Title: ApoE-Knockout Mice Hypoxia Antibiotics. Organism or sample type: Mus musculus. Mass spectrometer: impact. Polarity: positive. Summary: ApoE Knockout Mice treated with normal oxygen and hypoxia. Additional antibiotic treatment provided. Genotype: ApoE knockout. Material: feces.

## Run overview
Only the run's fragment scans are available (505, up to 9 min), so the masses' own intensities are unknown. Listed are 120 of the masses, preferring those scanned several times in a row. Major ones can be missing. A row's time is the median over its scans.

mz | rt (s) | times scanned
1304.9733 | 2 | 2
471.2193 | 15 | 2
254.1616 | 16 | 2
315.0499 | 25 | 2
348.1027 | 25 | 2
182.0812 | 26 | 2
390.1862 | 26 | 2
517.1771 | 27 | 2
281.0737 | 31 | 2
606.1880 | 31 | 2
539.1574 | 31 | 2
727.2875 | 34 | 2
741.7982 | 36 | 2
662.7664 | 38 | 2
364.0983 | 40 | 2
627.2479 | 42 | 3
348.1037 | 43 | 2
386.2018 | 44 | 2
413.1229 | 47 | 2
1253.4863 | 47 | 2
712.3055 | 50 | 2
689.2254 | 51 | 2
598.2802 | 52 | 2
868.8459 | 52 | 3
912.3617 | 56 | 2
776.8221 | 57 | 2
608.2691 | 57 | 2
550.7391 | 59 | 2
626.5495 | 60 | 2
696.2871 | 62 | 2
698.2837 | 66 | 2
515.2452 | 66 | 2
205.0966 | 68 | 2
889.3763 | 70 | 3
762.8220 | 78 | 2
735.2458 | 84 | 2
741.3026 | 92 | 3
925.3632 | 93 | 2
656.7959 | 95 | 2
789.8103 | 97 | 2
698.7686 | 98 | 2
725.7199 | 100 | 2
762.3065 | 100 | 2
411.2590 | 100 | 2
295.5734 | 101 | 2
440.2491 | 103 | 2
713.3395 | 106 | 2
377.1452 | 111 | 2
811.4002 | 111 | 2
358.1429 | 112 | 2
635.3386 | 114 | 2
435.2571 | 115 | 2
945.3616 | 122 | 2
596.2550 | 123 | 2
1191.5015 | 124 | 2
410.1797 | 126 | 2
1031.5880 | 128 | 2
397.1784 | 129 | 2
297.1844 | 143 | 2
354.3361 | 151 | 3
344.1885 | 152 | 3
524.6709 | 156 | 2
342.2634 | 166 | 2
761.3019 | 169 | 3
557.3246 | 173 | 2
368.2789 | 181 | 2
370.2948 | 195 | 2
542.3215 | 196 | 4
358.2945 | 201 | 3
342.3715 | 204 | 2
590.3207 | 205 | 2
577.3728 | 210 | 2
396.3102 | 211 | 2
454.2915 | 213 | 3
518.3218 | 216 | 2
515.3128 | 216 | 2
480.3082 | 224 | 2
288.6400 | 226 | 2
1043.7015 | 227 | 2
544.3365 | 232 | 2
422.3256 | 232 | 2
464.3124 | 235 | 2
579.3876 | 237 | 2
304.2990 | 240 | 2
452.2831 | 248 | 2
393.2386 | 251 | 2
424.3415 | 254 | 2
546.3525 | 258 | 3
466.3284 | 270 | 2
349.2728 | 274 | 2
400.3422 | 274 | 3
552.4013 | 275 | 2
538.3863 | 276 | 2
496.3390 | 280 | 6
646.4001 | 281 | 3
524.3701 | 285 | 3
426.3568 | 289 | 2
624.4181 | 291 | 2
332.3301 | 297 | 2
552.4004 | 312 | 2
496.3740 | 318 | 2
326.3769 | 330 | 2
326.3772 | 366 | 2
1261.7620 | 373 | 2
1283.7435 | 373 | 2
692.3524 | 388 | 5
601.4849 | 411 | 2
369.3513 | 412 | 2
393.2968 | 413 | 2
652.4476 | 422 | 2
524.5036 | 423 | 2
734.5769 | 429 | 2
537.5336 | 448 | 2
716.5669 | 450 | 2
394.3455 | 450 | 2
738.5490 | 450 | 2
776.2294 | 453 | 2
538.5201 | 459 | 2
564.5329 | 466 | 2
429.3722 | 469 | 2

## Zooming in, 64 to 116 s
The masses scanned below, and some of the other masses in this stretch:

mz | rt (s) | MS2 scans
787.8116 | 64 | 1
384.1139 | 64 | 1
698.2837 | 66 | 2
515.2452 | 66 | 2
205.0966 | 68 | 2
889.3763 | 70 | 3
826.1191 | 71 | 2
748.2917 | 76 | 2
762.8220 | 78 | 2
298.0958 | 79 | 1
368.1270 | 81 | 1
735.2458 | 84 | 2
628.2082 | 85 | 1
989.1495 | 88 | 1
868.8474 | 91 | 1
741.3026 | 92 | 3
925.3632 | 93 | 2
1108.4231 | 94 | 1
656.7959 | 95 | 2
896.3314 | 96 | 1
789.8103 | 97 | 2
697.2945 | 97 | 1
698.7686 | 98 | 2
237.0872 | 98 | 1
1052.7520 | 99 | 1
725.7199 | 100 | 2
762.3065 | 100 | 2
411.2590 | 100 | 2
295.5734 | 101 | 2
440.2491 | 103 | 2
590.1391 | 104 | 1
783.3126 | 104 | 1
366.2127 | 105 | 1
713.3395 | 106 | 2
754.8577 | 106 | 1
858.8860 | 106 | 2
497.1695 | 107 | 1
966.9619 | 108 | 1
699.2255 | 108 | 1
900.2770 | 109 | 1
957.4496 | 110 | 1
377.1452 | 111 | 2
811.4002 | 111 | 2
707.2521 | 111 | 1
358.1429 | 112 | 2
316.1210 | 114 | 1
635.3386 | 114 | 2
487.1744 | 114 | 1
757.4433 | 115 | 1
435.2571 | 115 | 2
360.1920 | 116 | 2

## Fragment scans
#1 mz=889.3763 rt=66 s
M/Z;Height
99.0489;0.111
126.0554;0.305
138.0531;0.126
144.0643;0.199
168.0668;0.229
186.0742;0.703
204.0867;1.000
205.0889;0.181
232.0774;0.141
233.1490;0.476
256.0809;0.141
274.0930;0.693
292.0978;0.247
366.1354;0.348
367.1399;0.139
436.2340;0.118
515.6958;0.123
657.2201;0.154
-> Ion formula probably C35H61N4O22+.
Peak formulas, by exact mass:
126.0554: C6H8NO2+
186.0742: C6H10N4O3+•
204.0867: C8H14NO5+
232.0774: C4H14N3O8+
233.1490: C10H21N2O4+
256.0809: C11H14NO6+
292.0978: C6H18N3O10+
366.1354: C9H24N3O12+
436.2340: C23H34NO7+

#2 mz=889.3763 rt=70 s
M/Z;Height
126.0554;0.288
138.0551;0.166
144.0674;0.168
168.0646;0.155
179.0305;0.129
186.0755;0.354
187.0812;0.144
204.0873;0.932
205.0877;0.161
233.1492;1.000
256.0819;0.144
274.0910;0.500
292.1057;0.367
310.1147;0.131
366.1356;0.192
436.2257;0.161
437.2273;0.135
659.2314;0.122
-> Ion formula probably C35H61N4O22+.
Peak formulas, by exact mass:
126.0554: C6H8NO2+
138.0551: C7H8NO2+
144.0674: C9H8N2+•
168.0646: C8H10NO3+
179.0305: C4H7N2O6+
186.0755: C8H12NO4+
204.0873: C8H14NO5+
233.1492: C10H21N2O4+
256.0819: C11H14NO6+
274.0910: C11H16NO7+
292.1057: C14H16N2O5+•
310.1147: C14H18N2O6+•
366.1356: C9H24N3O12+
436.2257: C30H30NO2+

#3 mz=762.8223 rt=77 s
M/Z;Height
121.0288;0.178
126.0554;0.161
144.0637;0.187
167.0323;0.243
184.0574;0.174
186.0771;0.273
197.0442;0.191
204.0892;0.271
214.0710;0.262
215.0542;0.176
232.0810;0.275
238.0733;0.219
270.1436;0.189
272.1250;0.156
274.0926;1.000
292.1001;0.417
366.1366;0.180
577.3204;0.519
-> Low-mass fragments fit 126.0554 C6H8NO2+.

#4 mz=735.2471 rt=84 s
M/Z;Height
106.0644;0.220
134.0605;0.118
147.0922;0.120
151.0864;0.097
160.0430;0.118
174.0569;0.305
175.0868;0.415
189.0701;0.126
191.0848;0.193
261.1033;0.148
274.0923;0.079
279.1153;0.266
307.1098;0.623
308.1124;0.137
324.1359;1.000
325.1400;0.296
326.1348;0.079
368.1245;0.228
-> Ion formula probably C32H43N6O10S2+. Likely class: Carboxylic acids and derivatives.
Peak formulas, by exact mass:
106.0644: C7H8N+
134.0605: C8H8NO+
147.0922: C9H11N2+
151.0864: C8H11N2O+
160.0430: C6H10NO2S+
175.0868: C10H11N2O+
189.0701: C15H9+
261.1033: C5H17N4O8+

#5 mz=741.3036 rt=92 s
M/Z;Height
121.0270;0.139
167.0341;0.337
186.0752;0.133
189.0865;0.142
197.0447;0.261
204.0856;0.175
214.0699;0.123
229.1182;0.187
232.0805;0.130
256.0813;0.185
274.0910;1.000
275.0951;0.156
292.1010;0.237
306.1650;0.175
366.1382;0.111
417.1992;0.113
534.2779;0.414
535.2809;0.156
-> Mass differences fit C12H20O10 to 417.1992.

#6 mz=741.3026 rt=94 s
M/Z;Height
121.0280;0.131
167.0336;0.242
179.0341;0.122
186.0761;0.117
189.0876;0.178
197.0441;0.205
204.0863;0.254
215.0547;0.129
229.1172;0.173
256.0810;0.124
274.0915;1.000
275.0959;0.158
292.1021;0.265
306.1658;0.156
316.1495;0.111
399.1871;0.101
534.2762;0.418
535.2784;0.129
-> Formula candidates: C29H49N4O18+ 0.41.

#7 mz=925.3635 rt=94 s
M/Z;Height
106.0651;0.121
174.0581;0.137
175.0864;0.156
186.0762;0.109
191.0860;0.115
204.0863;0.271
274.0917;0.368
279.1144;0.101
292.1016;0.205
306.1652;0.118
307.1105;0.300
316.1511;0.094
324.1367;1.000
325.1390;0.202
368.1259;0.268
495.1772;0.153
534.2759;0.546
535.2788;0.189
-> Low-mass fragments fit 106.0651 C7H8N+.

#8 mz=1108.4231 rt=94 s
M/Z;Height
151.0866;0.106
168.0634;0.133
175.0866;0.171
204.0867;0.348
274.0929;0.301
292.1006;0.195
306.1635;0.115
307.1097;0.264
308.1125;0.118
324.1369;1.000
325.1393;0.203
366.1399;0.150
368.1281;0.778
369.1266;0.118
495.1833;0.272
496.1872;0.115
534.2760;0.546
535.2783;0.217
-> Low-mass fragments fit 151.0866 C8H11N2O+.

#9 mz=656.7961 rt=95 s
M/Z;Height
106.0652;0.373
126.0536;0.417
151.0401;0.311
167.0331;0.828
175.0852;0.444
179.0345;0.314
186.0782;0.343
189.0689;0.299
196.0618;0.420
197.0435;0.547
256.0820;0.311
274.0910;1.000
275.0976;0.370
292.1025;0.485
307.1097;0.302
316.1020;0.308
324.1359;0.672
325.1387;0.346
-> Low-mass fragments fit 106.0652 C7H8N+.

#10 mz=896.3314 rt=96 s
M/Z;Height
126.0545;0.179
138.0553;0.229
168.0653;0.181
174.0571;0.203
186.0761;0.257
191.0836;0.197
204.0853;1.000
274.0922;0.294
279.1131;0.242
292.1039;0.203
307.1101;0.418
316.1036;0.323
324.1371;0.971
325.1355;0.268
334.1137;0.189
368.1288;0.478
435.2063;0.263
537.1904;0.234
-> Low-mass fragments fit 168.0653 C8H10NO3+, 138.0553 C7H8NO2+, 126.0545 C6H8NO2+.

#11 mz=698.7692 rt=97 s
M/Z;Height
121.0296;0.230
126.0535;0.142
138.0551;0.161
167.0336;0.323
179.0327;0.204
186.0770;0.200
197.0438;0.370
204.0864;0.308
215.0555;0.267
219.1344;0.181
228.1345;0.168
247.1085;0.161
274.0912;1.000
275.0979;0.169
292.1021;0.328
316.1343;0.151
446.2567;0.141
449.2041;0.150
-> Low-mass fragments fit 138.0551 C7H8NO2+.

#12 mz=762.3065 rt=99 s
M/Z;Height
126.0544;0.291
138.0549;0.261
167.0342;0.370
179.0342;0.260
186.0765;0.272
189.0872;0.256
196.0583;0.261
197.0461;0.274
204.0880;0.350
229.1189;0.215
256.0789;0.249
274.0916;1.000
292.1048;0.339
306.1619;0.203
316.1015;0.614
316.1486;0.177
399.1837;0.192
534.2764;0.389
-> Low-mass fragments fit 138.0549 C7H8NO2+.

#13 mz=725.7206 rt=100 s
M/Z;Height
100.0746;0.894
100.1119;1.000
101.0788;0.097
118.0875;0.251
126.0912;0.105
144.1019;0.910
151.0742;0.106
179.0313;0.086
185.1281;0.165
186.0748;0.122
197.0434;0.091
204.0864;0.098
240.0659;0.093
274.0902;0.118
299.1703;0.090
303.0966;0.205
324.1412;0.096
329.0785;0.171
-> Low-mass fragments fit 144.1019 C7H14NO2+, 126.0912 C7H12NO+, 100.1119 C6H14N+.

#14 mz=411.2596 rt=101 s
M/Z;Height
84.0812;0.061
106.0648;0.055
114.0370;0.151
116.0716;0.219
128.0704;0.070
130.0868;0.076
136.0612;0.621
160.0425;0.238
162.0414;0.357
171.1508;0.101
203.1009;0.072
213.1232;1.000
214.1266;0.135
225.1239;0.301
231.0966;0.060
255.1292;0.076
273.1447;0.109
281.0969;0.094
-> [M+H]+ of C20H34N4O5; probably CC(C)C(N)C(=O)NC(C(=O)N1CCCC1C(=O)N1CCCC1C(=O)O)C(C)C or a near isomer. Likely class: Polypeptides.
Peak formulas, by exact mass:
84.0812: C5H10N+
106.0648: C7H8N+
128.0704: C6H10NO2+
130.0868: C6H12NO2+
162.0414: C8H6N2O2+•
213.1232: C10H17N2O3+ (loss of C10H18N2O2)
225.1239: C11H17N2O3+ (loss of C9H18N2O2)
231.0966: C9H15N2O5+ (loss of C11H20N2)
273.1447: C12H21N2O5+ (loss of C8H14N2)

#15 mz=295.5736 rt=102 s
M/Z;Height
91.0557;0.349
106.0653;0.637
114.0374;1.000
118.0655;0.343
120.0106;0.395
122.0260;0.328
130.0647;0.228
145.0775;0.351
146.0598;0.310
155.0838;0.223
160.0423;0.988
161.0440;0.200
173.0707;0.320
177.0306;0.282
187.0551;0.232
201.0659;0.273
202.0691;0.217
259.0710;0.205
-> Unknown.

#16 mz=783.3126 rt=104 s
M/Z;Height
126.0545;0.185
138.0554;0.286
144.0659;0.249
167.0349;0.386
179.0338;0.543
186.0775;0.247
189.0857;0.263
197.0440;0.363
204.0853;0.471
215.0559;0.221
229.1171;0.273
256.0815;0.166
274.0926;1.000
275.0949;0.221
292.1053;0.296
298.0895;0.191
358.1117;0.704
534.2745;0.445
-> Low-mass fragments fit 144.0659 C6H10NO3+, 138.0554 C7H8NO2+, 126.0545 C6H8NO2+.

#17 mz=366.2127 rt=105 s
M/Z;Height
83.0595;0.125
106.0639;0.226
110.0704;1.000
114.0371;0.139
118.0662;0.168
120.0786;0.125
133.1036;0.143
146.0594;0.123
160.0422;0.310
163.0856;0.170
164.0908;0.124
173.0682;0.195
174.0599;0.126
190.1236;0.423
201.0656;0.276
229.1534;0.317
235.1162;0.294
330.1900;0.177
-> Ion C17H28N5O4+, likely [M+H]+ of C17H27N5O4; structure open.
Chance of each structure for C17H27N5O4 [M+H]+:
CC(C)CC(NC(=O)C1CCCN1C(=O)C(N)Cc1cnc[nH]1)C(=O)O (10%)
CCC(C)C(NC(=O)C1CCCN1C(=O)C(N)Cc1cnc[nH]1)C(=O)O (4%)
something else (86%)
Peak formulas, by exact mass:
83.0595: C4H7N2+
110.0704: C5H8N3+
146.0594: C9H8NO+
163.0856: C9H11N2O+
164.0908: C6H14NO4+
201.0656: C11H9N2O2+

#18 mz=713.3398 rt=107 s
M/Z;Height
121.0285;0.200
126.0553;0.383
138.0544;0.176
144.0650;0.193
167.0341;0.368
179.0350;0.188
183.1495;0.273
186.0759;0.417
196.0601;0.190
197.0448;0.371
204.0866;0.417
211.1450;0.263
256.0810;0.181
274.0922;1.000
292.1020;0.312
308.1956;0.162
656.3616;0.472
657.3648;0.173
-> Low-mass fragments fit 144.0650 C6H10NO3+, 126.0553 C6H8NO2+.

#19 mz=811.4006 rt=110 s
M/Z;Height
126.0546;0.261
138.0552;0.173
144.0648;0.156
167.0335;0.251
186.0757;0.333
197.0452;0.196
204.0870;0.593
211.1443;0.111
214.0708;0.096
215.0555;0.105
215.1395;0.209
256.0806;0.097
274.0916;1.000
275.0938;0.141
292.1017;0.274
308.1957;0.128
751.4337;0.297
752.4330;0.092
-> Low-mass fragments fit 144.0648 C6H10NO3+, 138.0552 C7H8NO2+, 126.0546 C6H8NO2+.

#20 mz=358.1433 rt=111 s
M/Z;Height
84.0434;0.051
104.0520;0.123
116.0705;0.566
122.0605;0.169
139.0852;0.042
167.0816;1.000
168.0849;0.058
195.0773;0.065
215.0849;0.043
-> Ion C15H24N3O5S+, likely [M+H]+ of C15H23N3O5S; structure open.
Chance of each structure:
CSCCC(NC(=O)C1CCC(=O)N1)C(=O)N1CCCC1C(=O)O as [M+H]+ (in silico) (20%)
Glu-Met-Pro, CSCCC(NC(=O)C(N)CCC(=O)O)C(=O)N1CCCC1C(=O)O as [M+H-H2O]+ (4%)
something else (76%)
Peak formulas, by exact mass:
84.0434: C4H6NO+
104.0520: C4H10NS+
116.0705: C5H10NO2+
122.0605: C7H8NO+
167.0816: C8H11N2O2+ (loss of C7H13NO3S)
215.0849: C9H15N2O2S+ (loss of C6H9NO3)

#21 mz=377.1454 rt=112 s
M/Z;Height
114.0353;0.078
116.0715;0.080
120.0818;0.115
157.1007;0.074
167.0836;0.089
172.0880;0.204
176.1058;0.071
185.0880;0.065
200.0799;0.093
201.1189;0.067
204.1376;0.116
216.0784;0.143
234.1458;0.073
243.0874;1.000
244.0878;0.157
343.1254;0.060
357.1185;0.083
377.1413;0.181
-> [M+H]+ of C17H20N4O6; best candidate, uncertain: Riboflavin, Cc1cc2nc3c(=O)[nH]c(=O)nc-3n(CC(O)C(O)C(O)CO)c2cc1C. Likely class: Pteridines and derivatives.
Chance of each structure for C17H20N4O6 [M+H]+:
Riboflavin, Cc1cc2nc3c(=O)[nH]c(=O)nc-3n(CC(O)C(O)C(O)CO)c2cc1C (58%)
Cc1ccc2c(nc3c(=O)[nH]c(=O)nc-3n2CC(O)C(O)C(O)CO)c1C (8%)
something else (34%)
Peak formulas, by exact mass:
157.1007: C12H13+
172.0880: C12H12O+•
204.1376: C13H18NO+ (loss of C4H3N3O5)
216.0784: C13H12O3+•
243.0874: C12H11N4O2+ (loss of C5H10O4)
377.1413: C17H21N4O6+ precursor

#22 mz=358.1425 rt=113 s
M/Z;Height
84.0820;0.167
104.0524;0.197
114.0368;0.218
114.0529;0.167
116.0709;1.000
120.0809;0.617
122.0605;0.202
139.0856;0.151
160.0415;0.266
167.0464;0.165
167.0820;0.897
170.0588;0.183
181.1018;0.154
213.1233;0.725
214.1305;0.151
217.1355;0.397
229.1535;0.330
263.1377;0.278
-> Ion formula probably C15H24N3O5S+.
Peak formulas, by exact mass:
104.0524: C4H10NS+
114.0368: C5H8NS+
116.0709: C5H10NO2+
120.0809: C8H10N+
122.0605: C7H8NO+
139.0856: C7H11N2O+
160.0415: C6H10NO2S+ (loss of C9H14N2O3)
167.0820: C8H11N2O2+ (loss of C7H13NO3S)
181.1018: C14H13+
213.1233: C10H17N2O3+ (loss of C5H7NO2S)
229.1535: C11H21N2O3+ (loss of C4H3NO2S)
263.1377: C14H19N2O3+ (loss of CH5NO2S)

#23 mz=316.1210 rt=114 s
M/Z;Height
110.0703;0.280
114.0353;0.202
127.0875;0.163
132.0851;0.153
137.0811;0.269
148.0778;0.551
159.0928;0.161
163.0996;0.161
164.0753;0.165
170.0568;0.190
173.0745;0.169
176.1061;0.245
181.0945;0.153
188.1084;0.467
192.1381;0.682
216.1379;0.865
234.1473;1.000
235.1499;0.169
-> No confident match or formula.

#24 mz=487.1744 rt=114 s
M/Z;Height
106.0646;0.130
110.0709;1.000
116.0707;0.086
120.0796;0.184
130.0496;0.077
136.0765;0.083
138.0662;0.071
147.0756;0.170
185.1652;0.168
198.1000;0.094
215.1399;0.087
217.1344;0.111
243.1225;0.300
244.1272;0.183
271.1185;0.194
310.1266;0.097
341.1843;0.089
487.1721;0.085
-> Low-mass fragments fit 147.0756 C5H11N2O3+, 138.0662 C6H8N3O+, 130.0496 C5H8NO3+, 116.0707 C5H10NO2+, 110.0709 C5H8N3+, 106.0646 C7H8N+. Commonly read as 110.0709 (histidine immonium), though other structures fit.

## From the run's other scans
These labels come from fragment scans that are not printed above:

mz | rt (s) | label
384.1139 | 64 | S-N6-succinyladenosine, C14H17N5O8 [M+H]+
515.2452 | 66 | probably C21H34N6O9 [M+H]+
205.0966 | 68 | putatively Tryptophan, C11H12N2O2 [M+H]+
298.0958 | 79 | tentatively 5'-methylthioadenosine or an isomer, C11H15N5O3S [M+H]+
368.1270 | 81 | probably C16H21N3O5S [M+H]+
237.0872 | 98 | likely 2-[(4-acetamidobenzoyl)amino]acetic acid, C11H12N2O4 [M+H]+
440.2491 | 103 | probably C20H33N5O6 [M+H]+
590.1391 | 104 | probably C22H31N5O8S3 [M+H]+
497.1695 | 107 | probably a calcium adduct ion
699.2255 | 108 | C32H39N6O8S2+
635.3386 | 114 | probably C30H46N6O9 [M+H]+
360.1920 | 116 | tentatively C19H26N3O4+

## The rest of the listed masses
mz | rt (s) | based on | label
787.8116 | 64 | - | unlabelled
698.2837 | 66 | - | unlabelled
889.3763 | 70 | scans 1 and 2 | tentatively C35H61N4O22+
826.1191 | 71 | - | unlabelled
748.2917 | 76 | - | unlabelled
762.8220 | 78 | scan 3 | unlabelled
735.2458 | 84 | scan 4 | tentatively C32H43N6O10S2+
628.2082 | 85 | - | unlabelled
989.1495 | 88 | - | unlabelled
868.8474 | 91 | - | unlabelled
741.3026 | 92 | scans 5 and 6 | unlabelled
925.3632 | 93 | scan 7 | unlabelled
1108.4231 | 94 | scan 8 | unlabelled
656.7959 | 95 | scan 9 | unlabelled
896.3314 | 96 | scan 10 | unlabelled
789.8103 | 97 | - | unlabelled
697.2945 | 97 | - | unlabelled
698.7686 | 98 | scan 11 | unlabelled
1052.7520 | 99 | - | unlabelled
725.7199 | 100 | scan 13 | unlabelled
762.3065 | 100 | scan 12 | unlabelled
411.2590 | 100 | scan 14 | likely CC(C)C(N)C(=O)NC(C(=O)N1CCCC1C(=O)N1CCCC1C(=O)O)C(C)C or an isomer, C20H34N4O5 [M+H]+
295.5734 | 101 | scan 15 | unlabelled
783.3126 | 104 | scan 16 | unlabelled
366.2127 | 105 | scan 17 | probably C17H27N5O4 [M+H]+
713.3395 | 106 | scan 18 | unlabelled
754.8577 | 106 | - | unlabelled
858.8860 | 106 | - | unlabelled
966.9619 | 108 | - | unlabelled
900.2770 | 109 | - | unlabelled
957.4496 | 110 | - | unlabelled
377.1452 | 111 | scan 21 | tentatively Riboflavin, C17H20N4O6 [M+H]+
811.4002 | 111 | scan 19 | unlabelled
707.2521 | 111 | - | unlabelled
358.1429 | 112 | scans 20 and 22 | probably C15H23N3O5S [M+H]+
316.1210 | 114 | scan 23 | unlabelled
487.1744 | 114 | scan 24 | unlabelled
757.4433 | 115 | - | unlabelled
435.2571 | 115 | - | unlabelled